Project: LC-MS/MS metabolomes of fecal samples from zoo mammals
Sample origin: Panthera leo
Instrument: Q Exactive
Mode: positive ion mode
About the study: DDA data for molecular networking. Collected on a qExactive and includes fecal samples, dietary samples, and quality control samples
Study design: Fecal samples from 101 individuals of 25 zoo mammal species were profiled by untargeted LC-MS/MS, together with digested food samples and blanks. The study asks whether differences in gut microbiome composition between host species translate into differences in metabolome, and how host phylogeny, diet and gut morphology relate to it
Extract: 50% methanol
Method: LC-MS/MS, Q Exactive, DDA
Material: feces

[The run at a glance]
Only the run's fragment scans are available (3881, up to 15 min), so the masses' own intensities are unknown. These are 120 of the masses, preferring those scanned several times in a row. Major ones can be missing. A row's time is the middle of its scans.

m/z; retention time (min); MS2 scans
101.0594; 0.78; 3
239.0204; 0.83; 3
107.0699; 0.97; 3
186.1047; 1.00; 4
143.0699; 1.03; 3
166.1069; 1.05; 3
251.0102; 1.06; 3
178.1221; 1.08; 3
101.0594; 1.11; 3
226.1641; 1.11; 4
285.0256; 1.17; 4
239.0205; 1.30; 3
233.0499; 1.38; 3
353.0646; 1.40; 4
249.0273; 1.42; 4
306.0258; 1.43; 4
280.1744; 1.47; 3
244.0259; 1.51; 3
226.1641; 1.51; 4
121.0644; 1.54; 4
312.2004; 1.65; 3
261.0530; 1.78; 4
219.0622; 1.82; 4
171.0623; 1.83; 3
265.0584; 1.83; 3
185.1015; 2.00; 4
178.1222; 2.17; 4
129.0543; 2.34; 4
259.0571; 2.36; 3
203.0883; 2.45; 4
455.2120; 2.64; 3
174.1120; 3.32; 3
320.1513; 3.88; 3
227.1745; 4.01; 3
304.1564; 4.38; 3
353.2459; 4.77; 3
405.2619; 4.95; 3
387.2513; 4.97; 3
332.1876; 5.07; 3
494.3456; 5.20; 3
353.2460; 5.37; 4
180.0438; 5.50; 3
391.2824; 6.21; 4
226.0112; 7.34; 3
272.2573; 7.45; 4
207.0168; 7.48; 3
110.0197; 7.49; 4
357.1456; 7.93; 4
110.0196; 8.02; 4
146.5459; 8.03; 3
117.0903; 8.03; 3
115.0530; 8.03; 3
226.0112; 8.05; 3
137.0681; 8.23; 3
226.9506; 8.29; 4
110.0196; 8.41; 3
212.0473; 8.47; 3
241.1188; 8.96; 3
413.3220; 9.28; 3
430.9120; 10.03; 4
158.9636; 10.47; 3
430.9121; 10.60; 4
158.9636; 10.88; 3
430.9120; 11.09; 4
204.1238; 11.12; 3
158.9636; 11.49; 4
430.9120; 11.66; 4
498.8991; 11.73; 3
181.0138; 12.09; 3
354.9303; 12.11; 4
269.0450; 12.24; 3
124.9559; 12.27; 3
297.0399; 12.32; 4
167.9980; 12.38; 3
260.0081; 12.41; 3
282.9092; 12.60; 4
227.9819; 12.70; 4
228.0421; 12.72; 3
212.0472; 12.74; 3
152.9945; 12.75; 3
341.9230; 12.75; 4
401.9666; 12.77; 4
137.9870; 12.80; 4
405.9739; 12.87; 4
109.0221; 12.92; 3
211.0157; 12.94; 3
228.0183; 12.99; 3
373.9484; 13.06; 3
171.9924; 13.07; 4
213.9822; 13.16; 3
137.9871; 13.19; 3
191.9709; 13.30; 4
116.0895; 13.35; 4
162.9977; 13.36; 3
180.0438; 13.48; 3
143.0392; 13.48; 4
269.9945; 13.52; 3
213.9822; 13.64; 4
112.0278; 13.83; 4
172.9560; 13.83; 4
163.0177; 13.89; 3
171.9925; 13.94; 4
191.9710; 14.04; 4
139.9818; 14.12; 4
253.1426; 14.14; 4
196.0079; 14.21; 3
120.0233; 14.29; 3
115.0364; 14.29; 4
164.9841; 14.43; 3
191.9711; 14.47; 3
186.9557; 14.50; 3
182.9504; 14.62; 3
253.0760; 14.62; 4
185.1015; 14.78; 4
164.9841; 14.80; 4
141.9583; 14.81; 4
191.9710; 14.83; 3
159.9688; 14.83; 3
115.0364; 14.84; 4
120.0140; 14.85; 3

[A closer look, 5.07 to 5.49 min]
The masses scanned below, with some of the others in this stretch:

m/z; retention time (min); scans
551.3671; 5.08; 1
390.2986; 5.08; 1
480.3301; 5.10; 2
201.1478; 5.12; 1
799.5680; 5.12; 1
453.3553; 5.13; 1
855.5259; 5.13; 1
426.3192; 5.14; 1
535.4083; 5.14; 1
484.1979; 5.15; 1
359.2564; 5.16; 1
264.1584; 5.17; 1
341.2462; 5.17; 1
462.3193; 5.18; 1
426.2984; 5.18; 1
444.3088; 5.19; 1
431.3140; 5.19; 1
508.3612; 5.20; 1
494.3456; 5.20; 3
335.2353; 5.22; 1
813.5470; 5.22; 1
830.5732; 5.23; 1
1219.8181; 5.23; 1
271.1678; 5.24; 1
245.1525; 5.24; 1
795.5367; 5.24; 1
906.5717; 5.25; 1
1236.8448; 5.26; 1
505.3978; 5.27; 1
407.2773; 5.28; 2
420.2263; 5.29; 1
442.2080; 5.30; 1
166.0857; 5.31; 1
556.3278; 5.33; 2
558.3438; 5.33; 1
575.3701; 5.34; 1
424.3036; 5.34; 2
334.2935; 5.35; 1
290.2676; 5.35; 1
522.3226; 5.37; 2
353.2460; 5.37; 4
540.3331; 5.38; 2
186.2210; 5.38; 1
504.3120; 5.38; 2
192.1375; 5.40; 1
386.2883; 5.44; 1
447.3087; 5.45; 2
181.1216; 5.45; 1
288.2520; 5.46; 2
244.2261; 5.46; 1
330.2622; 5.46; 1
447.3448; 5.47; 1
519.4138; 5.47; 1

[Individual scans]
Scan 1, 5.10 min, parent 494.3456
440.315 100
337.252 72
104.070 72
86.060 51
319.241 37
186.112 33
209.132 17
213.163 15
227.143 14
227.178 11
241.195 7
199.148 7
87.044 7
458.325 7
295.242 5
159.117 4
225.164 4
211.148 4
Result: Ion C28H48NO6+, likely [M+H]+ of C28H47NO6; structure open. Confidence 0.97. Class: Steroids and steroid derivatives.
Peak formulas, by exact mass: 86.060 C4H8NO+; 87.044 C4H7O2+; 104.070 C4H10NO2+; 159.117 C12H15+; 186.112 C9H16NO3+; 199.148 C15H19+; 209.132 C16H17+; 213.163 C16H21+; 227.143 C16H19O+; 227.178 C17H23+; 241.195 C18H25+; 440.315 C28H42NO3+ (loss of 3 H2O); 458.325 C28H44NO4+ (loss of 2 H2O)
Structure candidates for C28H47NO6 [M+H]+, most likely first: 5% CCOC(=O)CNC(=O)CCC(C)C1CCC2C3C(O)CC4CC(O)CCC4(C)C3CC(O)C12C; 5% CC(CCC(=O)NCCCC(=O)O)C1CCC2C3C(O)CC4CC(O)CCC4(C)C3CC(O)C12C (in silico); 90% not listed

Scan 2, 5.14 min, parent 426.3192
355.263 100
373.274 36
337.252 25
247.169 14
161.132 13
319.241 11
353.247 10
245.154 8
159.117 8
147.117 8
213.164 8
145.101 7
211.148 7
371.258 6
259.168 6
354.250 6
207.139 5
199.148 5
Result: [M+NH4]+, C24H40O5, CC(CCC(=O)O)C1CCC2C3C(O)CC4CC(O)CCC4(C)C3CC(O)C12C, cholic acid [level 2]. Compound class: Steroids and steroid derivatives.
Peak formulas, by exact mass: 145.101 C11H13+; 147.117 C11H15+; 159.117 C12H15+; 161.132 C12H17+; 199.148 C15H19+; 207.139 C13H19O2+; 211.148 C16H19+; 213.164 C16H21+; 337.252 C24H33O+; 355.263 C24H35O2+; 373.274 C24H37O3+ (loss of 2 H2O + NH3)

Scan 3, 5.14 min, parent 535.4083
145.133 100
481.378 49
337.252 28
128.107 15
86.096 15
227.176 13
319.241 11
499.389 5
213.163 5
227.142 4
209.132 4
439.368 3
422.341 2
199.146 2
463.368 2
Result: Ion C31H55N2O5+, likely [M+H]+ of C31H54N2O5; structure open. Confidence 0.84. Class: Steroids and steroid derivatives.
Peak formulas, by exact mass: 86.096 C5H12N+; 128.107 C7H14NO+; 145.133 C7H17N2O+; 213.163 C16H21+; 227.142 C16H19O+; 227.176 C12H23N2O2+; 481.378 C31H49N2O2+ (loss of 3 H2O); 499.389 C31H51N2O3+ (loss of 2 H2O)
Structure candidates for C31H54N2O5 [M+H]+, most likely first: 10% N-acetyl-cadaverine-CA, CC(=O)NCCCCCNC(=O)CCC(C)C1CCC2C3C(O)CC4CC(O)CCC4(C)C3CC(O)C12C (in silico); 90% not listed

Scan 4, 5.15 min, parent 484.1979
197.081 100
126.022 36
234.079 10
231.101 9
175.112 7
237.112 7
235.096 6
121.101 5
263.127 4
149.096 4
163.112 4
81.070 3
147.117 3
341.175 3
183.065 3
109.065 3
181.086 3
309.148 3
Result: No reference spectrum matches. Formula candidates: C23H34NO8S+ 0.83. If C23H34NO8S+: assigned ions: 263.127 C15H19O4+, 237.112 C13H17O4+, 235.096 C13H15O4+, 234.079 C9H16NO4S+, 231.101 C14H15O3+, 197.081 C10H13O4+, 175.112 C12H15O+, 163.112 C11H15O+, 149.096 C10H13O+, 121.101 C9H13+.

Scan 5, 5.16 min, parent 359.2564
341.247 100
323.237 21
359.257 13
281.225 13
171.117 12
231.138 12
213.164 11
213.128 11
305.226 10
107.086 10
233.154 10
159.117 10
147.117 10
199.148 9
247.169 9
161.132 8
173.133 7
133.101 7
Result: The ion is C23H35O3+. Confidence 1.00. Class: Steroids and steroid derivatives.
Peak formulas, by exact mass: 107.086 C8H11+; 133.101 C10H13+; 147.117 C11H15+; 159.117 C12H15+; 161.132 C12H17+; 171.117 C13H15+; 173.133 C13H17+; 199.148 C15H19+; 213.128 C15H17O+; 213.164 C16H21+; 231.138 C15H19O2+; 233.154 C15H21O2+; 247.169 C16H23O2+; 305.226 C23H29+ (loss of 3 H2O); 323.237 C23H31O+ (loss of 2 H2O); 341.247 C23H33O2+ (loss of H2O); 359.257 C23H35O3+ (precursor)

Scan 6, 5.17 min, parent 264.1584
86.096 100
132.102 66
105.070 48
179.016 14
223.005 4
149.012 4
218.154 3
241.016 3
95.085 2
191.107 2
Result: Ion C15H22NO3+, likely [M+H]+ of C15H21NO3; structure open. Confidence 0.98. Class: Carboxylic acids and derivatives.
Peak formulas, by exact mass: 86.096 C5H12N+; 105.070 C8H9+; 132.102 C6H14NO2+

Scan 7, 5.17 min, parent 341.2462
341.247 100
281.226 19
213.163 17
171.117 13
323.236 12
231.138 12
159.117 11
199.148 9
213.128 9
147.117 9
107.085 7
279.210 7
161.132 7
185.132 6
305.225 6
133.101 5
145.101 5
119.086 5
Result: The ion is C23H33O2+. Confidence 1.00. Class: Steroids and steroid derivatives.
Peak formulas, by exact mass: 107.085 C8H11+; 119.086 C9H11+; 133.101 C10H13+; 145.101 C11H13+; 147.117 C11H15+; 159.117 C12H15+; 161.132 C12H17+; 171.117 C13H15+; 185.132 C14H17+; 199.148 C15H19+; 213.128 C15H17O+; 213.163 C16H21+; 231.138 C15H19O2+; 279.210 C21H27+ (loss of C2H6O2); 281.226 C21H29+ (loss of C2H4O2); 305.225 C23H29+ (loss of 2 H2O); 323.236 C23H31O+ (loss of H2O); 341.247 C23H33O2+ (precursor)

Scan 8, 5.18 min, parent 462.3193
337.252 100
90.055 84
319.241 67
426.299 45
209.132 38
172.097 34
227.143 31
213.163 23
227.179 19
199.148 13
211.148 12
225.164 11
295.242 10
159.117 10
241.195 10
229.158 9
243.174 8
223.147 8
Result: C27H45NO6, seen as [M+H-H2O]+. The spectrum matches Ala-CA, CC(NC(=O)CCC(C)C1CCC2C3C(O)CC4CC(O)CCC4(C)C3CC(O)C12C)C(=O)O (MSI level 2).
Peak formulas, by exact mass: 90.055 C3H8NO2+; 159.117 C12H15+; 172.097 C8H14NO3+; 199.148 C15H19+; 209.132 C16H17+; 211.148 C16H19+; 213.163 C16H21+; 223.147 C17H19+; 225.164 C17H21+; 227.143 C16H19O+; 227.179 C17H23+; 229.158 C16H21O+; 241.195 C18H25+; 295.242 C22H31+; 319.241 C24H31+; 337.252 C24H33O+; 426.299 C27H40NO3+ (loss of 2 H2O)

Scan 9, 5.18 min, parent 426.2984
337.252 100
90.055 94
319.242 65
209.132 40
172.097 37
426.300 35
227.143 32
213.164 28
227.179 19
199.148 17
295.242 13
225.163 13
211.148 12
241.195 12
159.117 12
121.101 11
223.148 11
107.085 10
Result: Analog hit: Ala-DCA | CC(NC(=O)CCC(C)C1CCC2C3CCC4CC(O)CCC4(C)C3CC(O)C12C)C(=O)O | [M+H-2H2O]+ | delta -2.0157 | -H2. 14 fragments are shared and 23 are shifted. That gives C27H40NO3+. Treat the relationship as a lead only.
Peak formulas, by exact mass: 90.055 C3H8NO2+; 107.085 C8H11+; 121.101 C9H13+; 159.117 C12H15+; 172.097 C8H14NO3+; 199.148 C15H19+; 209.132 C16H17+; 211.148 C16H19+; 213.164 C16H21+; 223.148 C17H19+; 225.163 C17H21+; 227.143 C16H19O+; 227.179 C17H23+; 241.195 C18H25+; 295.242 C22H31+; 319.242 C24H31+; 337.252 C24H33O+ (loss of C3H7NO2); 426.300 C27H40NO3+ (precursor)

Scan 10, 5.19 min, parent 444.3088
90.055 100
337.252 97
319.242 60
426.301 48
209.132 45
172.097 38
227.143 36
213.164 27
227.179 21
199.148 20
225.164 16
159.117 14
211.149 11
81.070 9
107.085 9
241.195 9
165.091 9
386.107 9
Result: Appears at about the same time as scan 8, and together they fit one molecule, C27H45NO6, as [M+H-H2O]+ there and [M+H-2H2O]+ here. That would make the ion C27H42NO4+.
Peak formulas, by exact mass: 81.070 C6H9+; 90.055 C3H8NO2+; 107.085 C8H11+; 159.117 C12H15+; 165.091 C10H13O2+; 172.097 C8H14NO3+; 199.148 C15H19+; 209.132 C16H17+; 211.149 C16H19+; 213.164 C16H21+; 225.164 C17H21+; 227.143 C16H19O+; 227.179 C17H23+; 241.195 C18H25+; 319.242 C24H31+; 337.252 C24H33O+; 426.301 C27H40NO3+ (loss of H2O)

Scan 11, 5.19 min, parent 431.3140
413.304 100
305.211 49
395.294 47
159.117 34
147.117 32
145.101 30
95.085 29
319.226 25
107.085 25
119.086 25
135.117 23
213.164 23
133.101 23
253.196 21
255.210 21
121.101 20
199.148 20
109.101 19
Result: The ion is C27H43O4+. Confidence 1.00. Class: Steroids and steroid derivatives.
Peak formulas, by exact mass: 95.085 C7H11+; 107.085 C8H11+; 109.101 C8H13+; 119.086 C9H11+; 121.101 C9H13+; 133.101 C10H13+; 135.117 C10H15+; 145.101 C11H13+; 147.117 C11H15+; 159.117 C12H15+; 199.148 C15H19+; 213.164 C16H21+; 255.210 C19H27+; 305.211 C19H29O3+; 319.226 C20H31O3+; 395.294 C27H39O2+ (loss of 2 H2O); 413.304 C27H41O3+ (loss of H2O)

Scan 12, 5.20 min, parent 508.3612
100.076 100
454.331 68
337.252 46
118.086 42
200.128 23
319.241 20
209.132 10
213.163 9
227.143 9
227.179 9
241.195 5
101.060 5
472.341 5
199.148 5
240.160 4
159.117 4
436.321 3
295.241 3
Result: Val-CA, CC(C)C(NC(=O)CCC(C)C1CCC2C3C(O)CC4CC(O)CCC4(C)C3CC(O)C12C)C(=O)O or a close isomer (C29H49NO6, [M+H]+). Confidence 0.92. Class: Steroids and steroid derivatives.
Peak formulas, by exact mass: 100.076 C5H10NO+; 101.060 C5H9O2+; 118.086 C5H12NO2+; 199.148 C15H19+; 200.128 C10H18NO3+; 209.132 C16H17+; 213.163 C16H21+; 227.143 C16H19O+; 227.179 C17H23+; 241.195 C18H25+; 454.331 C29H44NO3+ (loss of 3 H2O); 472.341 C29H46NO4+ (loss of 2 H2O)

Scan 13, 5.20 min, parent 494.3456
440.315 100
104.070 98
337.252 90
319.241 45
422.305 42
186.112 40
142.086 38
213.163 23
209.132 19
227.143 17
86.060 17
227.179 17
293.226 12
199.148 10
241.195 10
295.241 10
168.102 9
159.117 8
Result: Ion C28H48NO6+, likely [M+H]+ of C28H47NO6; structure open. Confidence 0.98. Class: Steroids and steroid derivatives.
Peak formulas, by exact mass: 86.060 C4H8NO+; 104.070 C4H10NO2+; 142.086 C7H12NO2+; 159.117 C12H15+; 168.102 C9H14NO2+; 186.112 C9H16NO3+; 199.148 C15H19+; 209.132 C16H17+; 213.163 C16H21+; 227.143 C16H19O+; 227.179 C17H23+; 241.195 C18H25+; 422.305 C28H40NO2+; 440.315 C28H42NO3+ (loss of 3 H2O)
Structure candidates for C28H47NO6 [M+H]+, most likely first: 5% CCOC(=O)CNC(=O)CCC(C)C1CCC2C3C(O)CC4CC(O)CCC4(C)C3CC(O)C12C; 5% CC(CCC(=O)NCCCC(=O)O)C1CCC2C3C(O)CC4CC(O)CCC4(C)C3CC(O)C12C (in silico); 90% not listed

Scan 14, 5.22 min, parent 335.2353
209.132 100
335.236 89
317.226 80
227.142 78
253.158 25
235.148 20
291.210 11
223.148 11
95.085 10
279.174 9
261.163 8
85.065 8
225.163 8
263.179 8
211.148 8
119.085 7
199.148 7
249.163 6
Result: Best ion formula, uncertain: C24H31O+. May be an in-source fragment. Confidence 0.85.
Peak formulas, by exact mass: 85.065 C5H9O+; 95.085 C7H11+; 119.085 C9H11+; 199.148 C15H19+; 209.132 C16H17+; 211.148 C16H19+; 223.148 C17H19+; 225.163 C17H21+; 227.142 C16H19O+; 235.148 C18H19+; 249.163 C19H21+ (loss of C5H10O); 253.158 C18H21O+ (loss of C6H10); 261.163 C20H21+ (loss of C4H10O); 263.179 C20H23+ (loss of C4H8O); 279.174 C20H23O+ (loss of C4H8); 291.210 C22H27+ (loss of C2H4O); 317.226 C24H29+ (loss of H2O); 335.236 C24H31O+ (precursor)

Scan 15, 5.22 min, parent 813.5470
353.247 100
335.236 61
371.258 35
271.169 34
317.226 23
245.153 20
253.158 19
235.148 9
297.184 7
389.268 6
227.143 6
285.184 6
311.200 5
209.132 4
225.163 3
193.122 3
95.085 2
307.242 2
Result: The ion is C48H77O10+. Confidence 1.00. Class: Steroids and steroid derivatives.
Peak formulas, by exact mass: 209.132 C16H17+; 227.143 C16H19O+; 235.148 C18H19+; 245.153 C16H21O2+; 253.158 C18H21O+; 271.169 C18H23O2+; 285.184 C19H25O2+; 297.184 C20H25O2+; 311.200 C21H27O2+; 317.226 C24H29+; 335.236 C24H31O+; 353.247 C24H33O2+; 371.258 C24H35O3+; 389.268 C24H37O4+

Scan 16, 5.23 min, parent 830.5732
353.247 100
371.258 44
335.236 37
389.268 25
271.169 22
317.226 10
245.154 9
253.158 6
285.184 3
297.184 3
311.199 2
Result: Tentatively 3-Dehydrocholic acid, CC(CCC(=O)O)C1CCC2C3C(O)CC4CC(=O)CCC4(C)C3CC(O)C12C or a related isomer (C24H38O5, [2M+NH4]+). This ion alone may not settle the call. Confidence 0.69.
Peak formulas, by exact mass: 245.154 C16H21O2+; 253.158 C18H21O+; 271.169 C18H23O2+; 317.226 C24H29+; 335.236 C24H31O+; 353.247 C24H33O2+; 371.258 C24H35O3+; 389.268 C24H37O4+

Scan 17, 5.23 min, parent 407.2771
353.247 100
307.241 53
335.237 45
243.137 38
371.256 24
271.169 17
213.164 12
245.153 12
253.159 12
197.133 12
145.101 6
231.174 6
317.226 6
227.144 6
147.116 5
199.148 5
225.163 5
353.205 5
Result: Comes out with scan 16, and together they fit one molecule, C24H38O5, as [2M+NH4]+ there and [M+H]+ here. Going by this scan only: C24H38O5, [M+H]+: 3-alpha-7-beta-12-keto or an isomer (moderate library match). OC(=O)CCC(C)C1CCC2C3C(O)CC4CC(O)CCC4(C)C3CC(=O)C12C. Belongs to Steroids and steroid derivatives.
Peak formulas, by exact mass: 145.101 C11H13+; 147.116 C11H15+; 197.133 C15H17+; 199.148 C15H19+; 213.164 C16H21+; 231.174 C16H23O+; 245.153 C16H21O2+; 307.241 C23H31+; 317.226 C24H29+; 335.237 C24H31O+; 353.247 C24H33O2+ (loss of 3 H2O)

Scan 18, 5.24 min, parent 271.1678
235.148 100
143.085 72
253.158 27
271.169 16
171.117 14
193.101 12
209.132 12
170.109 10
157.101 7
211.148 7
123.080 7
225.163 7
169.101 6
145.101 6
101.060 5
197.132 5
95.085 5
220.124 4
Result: The ion is C18H23O2+. Confidence 0.99.
Peak formulas, by exact mass: 95.085 C7H11+; 101.060 C5H9O2+; 123.080 C8H11O+; 143.085 C11H11+; 145.101 C11H13+; 157.101 C12H13+; 169.101 C13H13+; 170.109 C13H14+•; 171.117 C13H15+; 193.101 C15H13+; 197.132 C15H17+ (loss of C3H6O2); 209.132 C16H17+ (loss of C2H6O2); 211.148 C16H19+ (loss of C2H4O2); 225.163 C17H21+ (loss of CH2O2); 235.148 C18H19+ (loss of 2 H2O); 253.158 C18H21O+ (loss of H2O); 271.169 C18H23O2+ (precursor)

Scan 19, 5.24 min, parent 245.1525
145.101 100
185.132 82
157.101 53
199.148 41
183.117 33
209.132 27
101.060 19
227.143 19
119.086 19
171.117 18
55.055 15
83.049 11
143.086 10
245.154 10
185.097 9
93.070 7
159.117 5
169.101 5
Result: The ion is C16H21O2+. Confidence 0.99.
Peak formulas, by exact mass: 55.055 C4H7+; 83.049 C5H7O+; 93.070 C7H9+; 101.060 C5H9O2+; 119.086 C9H11+; 143.086 C11H11+; 145.101 C11H13+; 157.101 C12H13+ (loss of C4H8O2); 159.117 C12H15+ (loss of C4H6O2); 169.101 C13H13+ (loss of C3H8O2); 171.117 C13H15+ (loss of C3H6O2); 183.117 C14H15+ (loss of C2H6O2); 185.132 C14H17+ (loss of C2H4O2); 199.148 C15H19+ (loss of CH2O2); 209.132 C16H17+ (loss of 2 H2O); 227.143 C16H19O+ (loss of H2O); 245.154 C16H21O2+ (precursor)

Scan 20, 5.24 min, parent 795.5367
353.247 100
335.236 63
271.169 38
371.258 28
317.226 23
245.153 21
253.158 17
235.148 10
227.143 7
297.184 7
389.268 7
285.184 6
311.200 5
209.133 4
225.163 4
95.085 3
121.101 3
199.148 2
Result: The ion is C48H75O9+. This ion alone may not settle the call. Confidence 0.91.
Peak formulas, by exact mass: 209.133 C16H17+; 227.143 C16H19O+; 235.148 C18H19+; 245.153 C16H21O2+; 253.158 C18H21O+; 271.169 C18H23O2+; 285.184 C19H25O2+; 297.184 C20H25O2+; 311.200 C21H27O2+; 317.226 C24H29+; 335.236 C24H31O+; 353.247 C24H33O2+; 371.258 C24H35O3+; 389.268 C24H37O4+

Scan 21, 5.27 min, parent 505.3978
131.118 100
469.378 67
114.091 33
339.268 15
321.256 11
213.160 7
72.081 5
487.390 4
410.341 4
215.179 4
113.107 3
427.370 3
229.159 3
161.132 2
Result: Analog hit: a known compound | CC(CCC(=O)NCCCCCN)C1CCC2C3CCC4CC(O)CCC4(C)C3CC(O)C12C | [M+H]+ | delta +27.9949 | +CO. 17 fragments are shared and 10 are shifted. So [M+H]+ of C30H52N2O4. The formula is firmer than the structure.
Peak formulas, by exact mass: 114.091 C6H12NO+; 131.118 C6H15N2O+; 161.132 C12H17+; 213.160 C11H21N2O2+; 215.179 C16H23+; 229.159 C16H21O+; 469.378 C30H49N2O2+ (loss of 2 H2O); 487.390 C30H51N2O3+ (loss of H2O)

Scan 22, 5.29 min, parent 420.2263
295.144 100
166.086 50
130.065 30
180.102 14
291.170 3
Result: Best ion formula, uncertain: C25H30N3O3+. Confidence 0.61.
Peak formulas, by exact mass: 130.065 C9H8N+; 166.086 C9H12NO2+; 180.102 C10H14NO2+; 295.144 C18H19N2O2+

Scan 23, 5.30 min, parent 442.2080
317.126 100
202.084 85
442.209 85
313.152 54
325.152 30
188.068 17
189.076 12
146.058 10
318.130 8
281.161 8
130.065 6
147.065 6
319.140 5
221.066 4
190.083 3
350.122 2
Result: Ion C25H29N3NaO3+, likely [M+Na]+ of C25H29N3O3; structure open. Confidence 0.78.
Peak formulas, by exact mass: 130.065 C9H8N+; 146.058 C7H9NNaO+; 188.068 C9H11NNaO2+; 189.076 C9H12NNaO2+•; 202.084 C10H13NNaO2+; 313.152 C16H22N2NaO3+; 317.126 C18H18N2NaO2+; 325.152 C17H22N2NaO3+; 442.209 C25H29N3NaO3+ (precursor)

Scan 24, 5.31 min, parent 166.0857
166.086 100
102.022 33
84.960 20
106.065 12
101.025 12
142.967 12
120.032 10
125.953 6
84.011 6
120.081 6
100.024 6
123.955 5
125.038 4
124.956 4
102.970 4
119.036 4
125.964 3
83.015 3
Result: Ion C9H12NO2+, likely [M+H]+ of C9H11NO2; structure open.

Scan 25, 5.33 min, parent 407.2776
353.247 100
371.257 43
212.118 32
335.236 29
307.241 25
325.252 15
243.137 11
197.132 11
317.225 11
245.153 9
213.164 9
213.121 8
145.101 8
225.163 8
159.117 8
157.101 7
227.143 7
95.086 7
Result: Comes out with scan 16, and the two masses fit one molecule, C24H38O5, as [2M+NH4]+ there and [M+H]+ here. Without that clue: [M+H]+ of C24H38O5; best candidate, uncertain: 3-alpha-7-beta-12-keto, CC(CCC(=O)O)C1CCC2C3C(O)CC4CC(O)CCC4(C)C3CC(=O)C12C. Confidence 0.60. Class: Steroids and steroid derivatives.
Peak formulas, by exact mass: 95.086 C7H11+; 145.101 C11H13+; 157.101 C12H13+; 159.117 C12H15+; 197.132 C15H17+; 213.164 C16H21+; 245.153 C16H21O2+; 307.241 C23H31+; 325.252 C23H33O+; 353.247 C24H33O2+ (loss of 3 H2O); 371.257 C24H35O3+ (loss of 2 H2O)
Structure candidates for C24H38O5 [M+H]+, most likely first: 60% 3-alpha-7-beta-12-keto, CC(CCC(=O)O)C1CCC2C3C(O)CC4CC(O)CCC4(C)C3CC(=O)C12C; 40% not listed

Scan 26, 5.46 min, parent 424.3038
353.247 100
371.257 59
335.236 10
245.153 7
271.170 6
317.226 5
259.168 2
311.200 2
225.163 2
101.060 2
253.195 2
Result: Likely 3-Dehydrocholic acid, CC(CCC(=O)O)C1CCC2C3C(O)CC4CC(=O)CCC4(C)C3CC(O)C12C or a close isomer (C24H38O5, [M+NH4]+). Confidence 0.82. Class: Steroids and steroid derivatives.
Peak formulas, by exact mass: 335.236 C24H31O+; 353.247 C24H33O2+; 371.257 C24H35O3+ (loss of 2 H2O + NH3)
Structure candidates for C24H38O5 [M+NH4]+, most likely first: 50% 3-Dehydrocholic acid, CC(CCC(=O)O)C1CCC2C3C(O)CC4CC(=O)CCC4(C)C3CC(O)C12C; 50% not listed

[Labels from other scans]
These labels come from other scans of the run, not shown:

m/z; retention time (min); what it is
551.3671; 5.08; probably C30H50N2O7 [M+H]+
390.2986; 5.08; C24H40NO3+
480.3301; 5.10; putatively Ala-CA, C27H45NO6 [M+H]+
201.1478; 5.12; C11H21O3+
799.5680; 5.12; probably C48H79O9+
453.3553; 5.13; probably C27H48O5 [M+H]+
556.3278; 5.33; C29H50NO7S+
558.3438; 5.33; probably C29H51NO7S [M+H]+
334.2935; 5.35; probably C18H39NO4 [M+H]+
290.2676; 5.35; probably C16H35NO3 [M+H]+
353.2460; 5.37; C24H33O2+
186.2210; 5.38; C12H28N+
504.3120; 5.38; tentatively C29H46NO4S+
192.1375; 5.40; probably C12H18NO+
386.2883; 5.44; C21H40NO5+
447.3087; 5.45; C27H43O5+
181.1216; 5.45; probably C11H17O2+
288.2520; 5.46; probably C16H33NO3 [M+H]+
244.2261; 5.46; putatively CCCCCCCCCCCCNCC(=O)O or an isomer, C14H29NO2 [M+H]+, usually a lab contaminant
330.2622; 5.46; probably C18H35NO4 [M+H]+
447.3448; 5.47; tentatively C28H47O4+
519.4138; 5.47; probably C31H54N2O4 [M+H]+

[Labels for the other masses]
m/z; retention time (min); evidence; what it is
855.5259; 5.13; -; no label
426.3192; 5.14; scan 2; putatively cholic acid, C24H40O5 [M+NH4]+
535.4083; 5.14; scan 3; probably C31H54N2O5 [M+H]+
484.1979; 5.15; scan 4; no label
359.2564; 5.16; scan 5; C23H35O3+
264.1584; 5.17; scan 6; probably C15H21NO3 [M+H]+
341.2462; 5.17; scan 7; C23H33O2+
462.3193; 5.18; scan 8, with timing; probably [M+H-H2O]+ of the molecule that gives 480.3301 (putatively Ala-CA)
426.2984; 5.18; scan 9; C27H40NO3+
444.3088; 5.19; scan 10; C27H42NO4+
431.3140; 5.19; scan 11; C27H43O4+
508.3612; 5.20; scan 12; Val-CA or an isomer, C29H49NO6 [M+H]+
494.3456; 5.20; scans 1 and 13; probably C28H47NO6 [M+H]+
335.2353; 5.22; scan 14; tentatively C24H31O+
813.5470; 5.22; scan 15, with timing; probably [2M+H]+ of the molecule that gives 830.5732 (tentatively 3-Dehydrocholic acid or an isomer)
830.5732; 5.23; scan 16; tentatively 3-Dehydrocholic acid or an isomer, C24H38O5 [2M+NH4]+
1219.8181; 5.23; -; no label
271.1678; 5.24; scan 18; C18H23O2+
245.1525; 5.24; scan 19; C16H21O2+
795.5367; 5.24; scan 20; probably C48H75O9+
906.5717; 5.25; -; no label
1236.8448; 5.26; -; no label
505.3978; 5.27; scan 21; probably C30H52N2O4 [M+H]+
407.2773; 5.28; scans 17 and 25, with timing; tentatively 3-alpha-7-beta-12-keto or an isomer, C24H38O5 [M+H]+, though it may just be [M+H]+ of the molecule that gives 424.3036 (likely 3-Dehydrocholic acid or an isomer)
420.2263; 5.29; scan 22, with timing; probably [M+H]+ of the molecule that gives 442.2080 (C25H29N3O3)
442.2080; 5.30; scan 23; probably C25H29N3O3 [M+Na]+
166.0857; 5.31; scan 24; probably C9H11NO2 [M+H]+
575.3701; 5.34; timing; probably [M+NH4]+ of the molecule that gives 558.3438 (C29H51NO7S)
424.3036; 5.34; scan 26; likely 3-Dehydrocholic acid or an isomer, C24H38O5 [M+NH4]+
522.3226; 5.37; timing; probably [M+H-2H2O]+ of the molecule that gives 558.3438 (C29H51NO7S)
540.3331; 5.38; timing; probably [M+H-H2O]+ of the molecule that gives 558.3438 (C29H51NO7S)

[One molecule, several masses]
- At 5.10 min, 2 masses probably come from one molecule, putatively Ala-CA (C27H45NO6): 480.3301 [M+H]+ and 462.3193 [M+H-H2O]+.
- At 5.23 min, 2 masses probably come from one molecule, tentatively 3-Dehydrocholic acid or an isomer (C24H38O5): 830.5732 [2M+NH4]+ and 813.5470 [2M+H]+.
- At 5.30 min, 2 masses probably come from one molecule, C25H29N3O3: 442.2080 [M+Na]+ and 420.2263 [M+H]+.
- At 5.33 min, 4 masses probably come from one molecule, C29H51NO7S: 558.3438 [M+H]+, 575.3701 [M+NH4]+, 540.3331 [M+H-H2O]+ and 522.3226 [M+H-2H2O]+.